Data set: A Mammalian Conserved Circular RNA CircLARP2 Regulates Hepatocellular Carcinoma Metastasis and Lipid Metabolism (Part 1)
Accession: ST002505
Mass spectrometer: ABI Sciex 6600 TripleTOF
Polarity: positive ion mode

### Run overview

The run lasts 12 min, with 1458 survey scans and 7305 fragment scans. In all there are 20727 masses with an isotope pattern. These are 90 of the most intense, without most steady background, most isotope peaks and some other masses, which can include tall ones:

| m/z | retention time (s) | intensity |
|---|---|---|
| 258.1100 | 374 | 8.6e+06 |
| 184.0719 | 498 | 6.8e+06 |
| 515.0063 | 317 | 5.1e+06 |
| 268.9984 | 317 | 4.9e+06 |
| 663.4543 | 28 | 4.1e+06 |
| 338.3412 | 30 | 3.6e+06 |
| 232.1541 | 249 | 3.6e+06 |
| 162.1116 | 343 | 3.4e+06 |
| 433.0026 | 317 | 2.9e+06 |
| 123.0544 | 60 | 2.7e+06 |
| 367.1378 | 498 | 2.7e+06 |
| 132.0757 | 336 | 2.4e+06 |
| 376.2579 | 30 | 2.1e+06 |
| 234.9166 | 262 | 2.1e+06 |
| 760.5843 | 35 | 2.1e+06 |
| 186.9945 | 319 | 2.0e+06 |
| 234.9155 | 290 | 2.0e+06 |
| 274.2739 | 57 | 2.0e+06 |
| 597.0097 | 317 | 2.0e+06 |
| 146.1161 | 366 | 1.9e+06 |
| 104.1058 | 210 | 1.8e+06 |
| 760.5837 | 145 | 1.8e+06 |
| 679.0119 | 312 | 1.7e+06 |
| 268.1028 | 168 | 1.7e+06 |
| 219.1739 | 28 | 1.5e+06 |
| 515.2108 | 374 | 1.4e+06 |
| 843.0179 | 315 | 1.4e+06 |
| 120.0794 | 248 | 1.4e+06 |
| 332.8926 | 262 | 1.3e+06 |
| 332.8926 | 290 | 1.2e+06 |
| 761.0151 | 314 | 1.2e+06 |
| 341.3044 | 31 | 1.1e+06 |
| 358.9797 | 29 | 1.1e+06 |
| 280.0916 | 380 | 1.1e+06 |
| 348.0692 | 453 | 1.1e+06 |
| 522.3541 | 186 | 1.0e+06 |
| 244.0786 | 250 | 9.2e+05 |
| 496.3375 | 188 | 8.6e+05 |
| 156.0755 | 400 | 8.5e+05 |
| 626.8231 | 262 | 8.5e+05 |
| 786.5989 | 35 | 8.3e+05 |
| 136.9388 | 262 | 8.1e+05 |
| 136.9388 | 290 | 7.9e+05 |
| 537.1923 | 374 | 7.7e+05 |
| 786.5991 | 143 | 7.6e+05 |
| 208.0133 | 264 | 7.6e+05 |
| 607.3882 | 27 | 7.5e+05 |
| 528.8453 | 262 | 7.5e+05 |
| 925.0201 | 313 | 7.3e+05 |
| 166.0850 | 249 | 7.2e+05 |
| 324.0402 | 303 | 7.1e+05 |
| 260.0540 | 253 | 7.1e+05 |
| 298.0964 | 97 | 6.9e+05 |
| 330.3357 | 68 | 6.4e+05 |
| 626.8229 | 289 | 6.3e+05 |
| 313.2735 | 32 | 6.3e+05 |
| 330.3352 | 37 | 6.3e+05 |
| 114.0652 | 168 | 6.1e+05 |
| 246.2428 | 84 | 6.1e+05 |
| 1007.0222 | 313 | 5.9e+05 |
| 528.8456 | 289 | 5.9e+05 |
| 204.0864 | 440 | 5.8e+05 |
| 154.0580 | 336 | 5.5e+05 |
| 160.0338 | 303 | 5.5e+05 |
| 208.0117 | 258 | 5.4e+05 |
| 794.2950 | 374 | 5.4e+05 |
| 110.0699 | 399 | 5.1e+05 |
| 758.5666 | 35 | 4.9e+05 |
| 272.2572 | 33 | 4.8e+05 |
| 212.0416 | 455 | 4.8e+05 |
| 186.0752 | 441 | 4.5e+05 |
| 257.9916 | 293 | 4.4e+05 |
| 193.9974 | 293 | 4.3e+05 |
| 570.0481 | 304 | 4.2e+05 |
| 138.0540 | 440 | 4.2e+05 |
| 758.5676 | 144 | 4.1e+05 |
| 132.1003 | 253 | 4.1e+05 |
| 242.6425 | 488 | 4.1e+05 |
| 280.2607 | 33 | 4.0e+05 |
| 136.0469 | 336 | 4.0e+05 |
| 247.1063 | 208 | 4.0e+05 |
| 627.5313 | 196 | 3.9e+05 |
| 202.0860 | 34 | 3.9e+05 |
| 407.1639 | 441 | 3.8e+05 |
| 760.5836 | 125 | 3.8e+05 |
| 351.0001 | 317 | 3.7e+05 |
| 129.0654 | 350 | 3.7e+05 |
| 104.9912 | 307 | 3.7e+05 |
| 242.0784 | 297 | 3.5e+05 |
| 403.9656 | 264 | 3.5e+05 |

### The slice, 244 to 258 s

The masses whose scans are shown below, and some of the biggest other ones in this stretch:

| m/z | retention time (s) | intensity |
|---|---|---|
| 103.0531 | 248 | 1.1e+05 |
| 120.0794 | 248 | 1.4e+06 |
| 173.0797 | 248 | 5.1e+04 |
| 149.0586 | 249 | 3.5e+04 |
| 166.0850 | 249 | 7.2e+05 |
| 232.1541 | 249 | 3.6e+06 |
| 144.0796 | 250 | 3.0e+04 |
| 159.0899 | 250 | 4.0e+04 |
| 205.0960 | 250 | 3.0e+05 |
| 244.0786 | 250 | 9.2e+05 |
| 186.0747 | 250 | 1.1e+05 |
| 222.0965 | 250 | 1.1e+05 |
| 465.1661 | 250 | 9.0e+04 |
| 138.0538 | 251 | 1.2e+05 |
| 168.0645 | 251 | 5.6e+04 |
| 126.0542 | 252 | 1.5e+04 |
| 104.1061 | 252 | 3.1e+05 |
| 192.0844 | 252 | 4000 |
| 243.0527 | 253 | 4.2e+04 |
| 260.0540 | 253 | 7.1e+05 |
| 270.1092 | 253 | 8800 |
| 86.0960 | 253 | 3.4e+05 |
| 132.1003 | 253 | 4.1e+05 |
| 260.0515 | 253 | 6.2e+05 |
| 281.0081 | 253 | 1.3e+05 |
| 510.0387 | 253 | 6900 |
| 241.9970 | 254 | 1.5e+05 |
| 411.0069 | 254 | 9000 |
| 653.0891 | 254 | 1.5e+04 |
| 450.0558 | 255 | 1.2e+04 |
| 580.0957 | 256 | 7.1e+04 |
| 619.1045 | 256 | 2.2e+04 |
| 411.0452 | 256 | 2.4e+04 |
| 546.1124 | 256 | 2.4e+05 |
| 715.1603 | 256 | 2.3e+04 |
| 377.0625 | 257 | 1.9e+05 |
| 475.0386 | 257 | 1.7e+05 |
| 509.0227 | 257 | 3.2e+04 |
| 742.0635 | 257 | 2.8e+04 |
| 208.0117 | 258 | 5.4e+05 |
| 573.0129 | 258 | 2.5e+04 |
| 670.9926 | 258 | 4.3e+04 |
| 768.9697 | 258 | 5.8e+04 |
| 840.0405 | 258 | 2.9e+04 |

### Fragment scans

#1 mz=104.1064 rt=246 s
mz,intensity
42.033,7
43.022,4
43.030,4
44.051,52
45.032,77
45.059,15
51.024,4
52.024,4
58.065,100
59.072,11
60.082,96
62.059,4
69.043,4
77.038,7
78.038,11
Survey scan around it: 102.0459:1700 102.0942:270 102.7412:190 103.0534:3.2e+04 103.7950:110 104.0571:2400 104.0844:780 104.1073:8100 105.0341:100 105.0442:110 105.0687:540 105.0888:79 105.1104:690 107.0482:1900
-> [M]+, C5H14NO, C[N+](C)(C)CCO, Choline [level 2]. (Organic nitrogen compounds > Organonitrogen compounds).
Peak assignments:
60.082 C3H10N+ protonated trimethylamine
58.065 C3H8N+ dimethyliminium
45.032 C2H5O+ (C3H9N lost)
44.051 C2H6N+ (C3H8O lost)
42.033 C2H4N+

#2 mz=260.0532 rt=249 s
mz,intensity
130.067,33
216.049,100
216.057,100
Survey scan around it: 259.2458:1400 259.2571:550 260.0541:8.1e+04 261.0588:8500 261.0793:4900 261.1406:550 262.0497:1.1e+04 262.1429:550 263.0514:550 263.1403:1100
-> The ion is C8H15KNO6+. This ion alone may not settle the call. Some main peaks are unassigned, so the spectrum may be mixed.

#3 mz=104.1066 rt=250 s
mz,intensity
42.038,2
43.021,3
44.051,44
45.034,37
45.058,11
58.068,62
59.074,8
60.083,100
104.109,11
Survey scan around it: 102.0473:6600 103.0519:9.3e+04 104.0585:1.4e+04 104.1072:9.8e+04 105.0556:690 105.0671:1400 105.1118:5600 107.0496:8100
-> The ion is C5H14NO+. This ion alone may not settle the call. Some main peaks are unassigned, so the spectrum may be mixed.

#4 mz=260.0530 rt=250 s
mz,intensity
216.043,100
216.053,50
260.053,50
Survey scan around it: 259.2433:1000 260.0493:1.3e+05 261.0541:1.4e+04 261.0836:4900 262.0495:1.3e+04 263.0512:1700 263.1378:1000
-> The ion is C8H15KNO6+. This ion alone may not settle the call.

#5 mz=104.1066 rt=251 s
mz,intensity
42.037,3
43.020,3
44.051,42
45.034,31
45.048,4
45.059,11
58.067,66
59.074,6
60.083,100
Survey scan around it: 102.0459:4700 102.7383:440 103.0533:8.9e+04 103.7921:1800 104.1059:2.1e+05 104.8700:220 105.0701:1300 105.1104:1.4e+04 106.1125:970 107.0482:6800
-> The ion is C5H14NO+. This ion alone may not settle the call. Some main peaks are unassigned, so the spectrum may be mixed.

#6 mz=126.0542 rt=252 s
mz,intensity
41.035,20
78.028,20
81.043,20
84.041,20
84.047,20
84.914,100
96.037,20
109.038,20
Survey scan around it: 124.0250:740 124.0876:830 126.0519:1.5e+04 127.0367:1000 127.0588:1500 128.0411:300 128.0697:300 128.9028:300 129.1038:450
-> The ion is C6H8NO2+. May be an in-source fragment. Some main peaks are unassigned, so the spectrum may be mixed.

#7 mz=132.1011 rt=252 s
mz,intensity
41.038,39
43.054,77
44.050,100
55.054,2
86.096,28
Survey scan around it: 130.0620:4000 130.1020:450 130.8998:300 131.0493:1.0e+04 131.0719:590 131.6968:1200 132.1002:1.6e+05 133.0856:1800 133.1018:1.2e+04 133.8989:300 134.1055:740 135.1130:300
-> [M+H]+ of C6H13NO2; a weak lead is Leucine, CC(C)CC(N)C(=O)O or something close to it. Class: Carboxylic acids and derivatives.
Peak assignments:
86.096 C5H12N+ (CH2O2 lost)
44.050 C2H6N+ (C4H8O2 lost)
43.054 C3H7+ (C3H7NO2 lost)
41.038 C3H5+ (C3H9NO2 lost)

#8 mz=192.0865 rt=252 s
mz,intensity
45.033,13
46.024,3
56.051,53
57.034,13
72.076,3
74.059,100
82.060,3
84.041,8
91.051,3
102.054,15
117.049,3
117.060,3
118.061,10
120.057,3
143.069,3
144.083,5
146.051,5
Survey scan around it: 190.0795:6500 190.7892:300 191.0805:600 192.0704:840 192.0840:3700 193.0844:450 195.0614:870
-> Small ions: 102.054 C4H8NO2+, 74.059 C3H8NO+, 57.034 C3H5O+, 45.033 C2H5O+. Formula: undetermined. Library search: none.

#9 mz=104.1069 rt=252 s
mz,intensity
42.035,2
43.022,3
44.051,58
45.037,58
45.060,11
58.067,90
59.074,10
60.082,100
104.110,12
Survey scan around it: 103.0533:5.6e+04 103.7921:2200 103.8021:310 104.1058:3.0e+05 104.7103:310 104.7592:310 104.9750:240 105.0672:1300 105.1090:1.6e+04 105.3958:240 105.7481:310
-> The ion is C5H14NO+. This ion alone may not settle the call. Some main peaks are unassigned, so the spectrum may be mixed.

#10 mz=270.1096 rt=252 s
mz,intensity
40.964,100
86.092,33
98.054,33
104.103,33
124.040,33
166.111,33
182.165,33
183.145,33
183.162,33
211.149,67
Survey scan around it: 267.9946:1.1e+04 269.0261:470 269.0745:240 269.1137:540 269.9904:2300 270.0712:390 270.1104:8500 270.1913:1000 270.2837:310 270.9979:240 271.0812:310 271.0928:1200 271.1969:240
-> The ion is C11H21KNO4+. This ion alone may not settle the call. Some main peaks are unassigned, so the spectrum may be mixed.

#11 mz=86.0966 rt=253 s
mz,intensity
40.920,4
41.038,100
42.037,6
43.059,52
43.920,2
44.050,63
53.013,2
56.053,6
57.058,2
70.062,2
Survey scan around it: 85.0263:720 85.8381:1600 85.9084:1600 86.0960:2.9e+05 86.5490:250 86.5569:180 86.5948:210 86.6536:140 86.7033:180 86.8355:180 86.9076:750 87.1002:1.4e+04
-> Appears at about the same time as scan 7, which has this ion among its fragments, so it may be a piece broken off in the ion source. From this scan alone: Ion formula probably C5H12N+. May be an in-source fragment.
Peak assignments:
44.050 C2H6N+ (C3H6 lost)
41.038 C3H5+ (C2H7N lost)

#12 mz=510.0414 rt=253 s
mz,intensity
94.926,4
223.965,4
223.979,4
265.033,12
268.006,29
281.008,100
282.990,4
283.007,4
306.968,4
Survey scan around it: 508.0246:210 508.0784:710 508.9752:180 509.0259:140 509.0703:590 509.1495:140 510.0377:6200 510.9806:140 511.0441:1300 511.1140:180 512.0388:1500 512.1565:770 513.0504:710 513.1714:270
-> Tentative formulas, best first: C20H17NO13P+ 0.12. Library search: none.

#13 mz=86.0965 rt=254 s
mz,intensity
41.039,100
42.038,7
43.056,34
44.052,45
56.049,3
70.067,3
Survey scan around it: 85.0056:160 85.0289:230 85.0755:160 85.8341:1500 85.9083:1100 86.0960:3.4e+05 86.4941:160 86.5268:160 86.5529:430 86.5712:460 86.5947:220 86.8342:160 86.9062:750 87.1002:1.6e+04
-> Elutes with scan 7, which has this ion among its fragments, so it may be a piece formed before the scan. From this scan alone: The ion is C5H12N+. May be an in-source fragment.
Peak assignments:
41.039 C3H5+ (C2H7N lost)

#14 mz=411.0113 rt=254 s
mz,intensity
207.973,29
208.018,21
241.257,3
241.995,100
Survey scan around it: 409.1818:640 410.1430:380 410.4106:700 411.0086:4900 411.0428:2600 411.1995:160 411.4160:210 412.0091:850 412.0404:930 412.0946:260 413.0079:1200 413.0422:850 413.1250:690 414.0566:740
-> Tentative formulas, best first: C15H11N2O10S+ 0.29. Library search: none.

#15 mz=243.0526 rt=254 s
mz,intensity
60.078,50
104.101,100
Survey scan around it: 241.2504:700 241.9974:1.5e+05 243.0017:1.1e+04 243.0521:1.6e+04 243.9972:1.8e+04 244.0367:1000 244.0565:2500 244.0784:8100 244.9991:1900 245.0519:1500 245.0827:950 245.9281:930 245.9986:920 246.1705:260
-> The ion is C11H12KN2O2+. This ion alone may not settle the call. Some main peaks are unassigned, so the spectrum may be mixed.

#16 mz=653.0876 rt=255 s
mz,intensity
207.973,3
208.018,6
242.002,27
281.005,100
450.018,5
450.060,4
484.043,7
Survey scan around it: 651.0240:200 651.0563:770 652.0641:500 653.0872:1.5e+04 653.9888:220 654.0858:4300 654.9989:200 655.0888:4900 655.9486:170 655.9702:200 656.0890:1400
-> Tentative formulas, best first: C24H26N2NaO16S+ 0.08. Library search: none.

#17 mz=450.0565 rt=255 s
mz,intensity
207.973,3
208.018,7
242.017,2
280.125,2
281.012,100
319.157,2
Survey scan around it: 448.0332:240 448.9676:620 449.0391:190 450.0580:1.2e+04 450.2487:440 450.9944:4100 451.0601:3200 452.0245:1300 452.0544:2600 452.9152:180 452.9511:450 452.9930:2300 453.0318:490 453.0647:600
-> Formula: undetermined. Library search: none.

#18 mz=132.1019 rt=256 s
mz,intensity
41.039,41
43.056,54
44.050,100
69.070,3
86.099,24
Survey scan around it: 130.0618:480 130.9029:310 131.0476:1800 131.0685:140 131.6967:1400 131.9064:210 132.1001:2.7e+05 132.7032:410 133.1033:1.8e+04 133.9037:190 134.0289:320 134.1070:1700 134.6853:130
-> [M+H]+ of C6H13NO2; a weak lead is Isoleucine, CCC(C)C(N)C(=O)O or something close to it. Class: Carboxylic acids and derivatives.
Peak assignments:
44.050 C2H6N+ (C4H8O2 lost)
41.039 C3H5+ (C3H9NO2 lost)

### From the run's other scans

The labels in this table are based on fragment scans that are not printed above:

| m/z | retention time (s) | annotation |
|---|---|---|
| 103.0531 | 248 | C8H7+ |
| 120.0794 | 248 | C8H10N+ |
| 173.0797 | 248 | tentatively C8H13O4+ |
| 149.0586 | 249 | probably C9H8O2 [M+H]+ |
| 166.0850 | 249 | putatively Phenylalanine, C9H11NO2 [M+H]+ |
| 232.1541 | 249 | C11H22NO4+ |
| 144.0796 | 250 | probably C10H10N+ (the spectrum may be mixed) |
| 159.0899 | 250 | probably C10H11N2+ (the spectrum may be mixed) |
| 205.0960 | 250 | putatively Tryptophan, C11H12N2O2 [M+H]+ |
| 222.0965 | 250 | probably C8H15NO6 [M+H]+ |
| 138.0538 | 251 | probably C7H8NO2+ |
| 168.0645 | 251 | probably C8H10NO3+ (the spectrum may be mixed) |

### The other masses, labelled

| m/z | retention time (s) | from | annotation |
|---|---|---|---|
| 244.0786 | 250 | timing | probably [M+Na]+ of the molecule that gives 222.0965 (C8H15NO6) |
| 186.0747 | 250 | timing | probably [M+H-2H2O]+ of the molecule that gives 222.0965 (C8H15NO6) |
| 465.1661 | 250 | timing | probably [2M+Na]+ of the molecule that gives 222.0965 (C8H15NO6) |
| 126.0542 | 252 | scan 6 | probably C6H8NO2+ (the spectrum may be mixed) |
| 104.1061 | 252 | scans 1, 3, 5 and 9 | putatively Choline, C5H14NO [M]+ |
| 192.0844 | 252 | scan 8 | unlabelled |
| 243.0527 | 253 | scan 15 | probably C11H12KN2O2+ (the spectrum may be mixed) |
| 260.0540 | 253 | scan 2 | probably C8H15KNO6+ (the spectrum may be mixed) |
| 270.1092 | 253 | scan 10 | probably C11H21KNO4+ (the spectrum may be mixed) |
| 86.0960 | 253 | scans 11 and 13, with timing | C5H12N+, probably an in-source fragment of the molecule that gives 132.1003 (tentatively Leucine or an isomer) |
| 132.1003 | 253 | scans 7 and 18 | tentatively Leucine or an isomer, C6H13NO2 [M+H]+ |
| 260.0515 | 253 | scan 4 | probably C8H15KNO6+ |
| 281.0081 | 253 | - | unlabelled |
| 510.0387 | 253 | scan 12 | unlabelled |
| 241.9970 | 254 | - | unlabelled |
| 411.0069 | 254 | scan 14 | unlabelled |
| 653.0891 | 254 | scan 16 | unlabelled |
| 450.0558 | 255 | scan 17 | unlabelled |
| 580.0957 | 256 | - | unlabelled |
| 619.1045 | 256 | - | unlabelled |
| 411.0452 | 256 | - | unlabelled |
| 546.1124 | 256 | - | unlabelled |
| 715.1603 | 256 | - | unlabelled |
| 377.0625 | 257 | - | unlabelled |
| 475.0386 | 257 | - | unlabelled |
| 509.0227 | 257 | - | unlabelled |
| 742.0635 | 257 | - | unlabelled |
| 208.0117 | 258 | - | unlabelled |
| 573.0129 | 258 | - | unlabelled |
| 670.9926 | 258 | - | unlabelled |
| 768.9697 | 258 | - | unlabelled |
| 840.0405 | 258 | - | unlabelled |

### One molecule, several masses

- At 250 s, 4 masses probably come from one molecule, C8H15NO6: 222.0965 [M+H]+, 244.0786 [M+Na]+, 186.0747 [M+H-2H2O]+ and 465.1661 [2M+Na]+.
- At 253 s, 2 masses probably come from one molecule, tentatively Leucine or an isomer (C6H13NO2): 132.1003 [M+H]+ and 86.0960 fragment.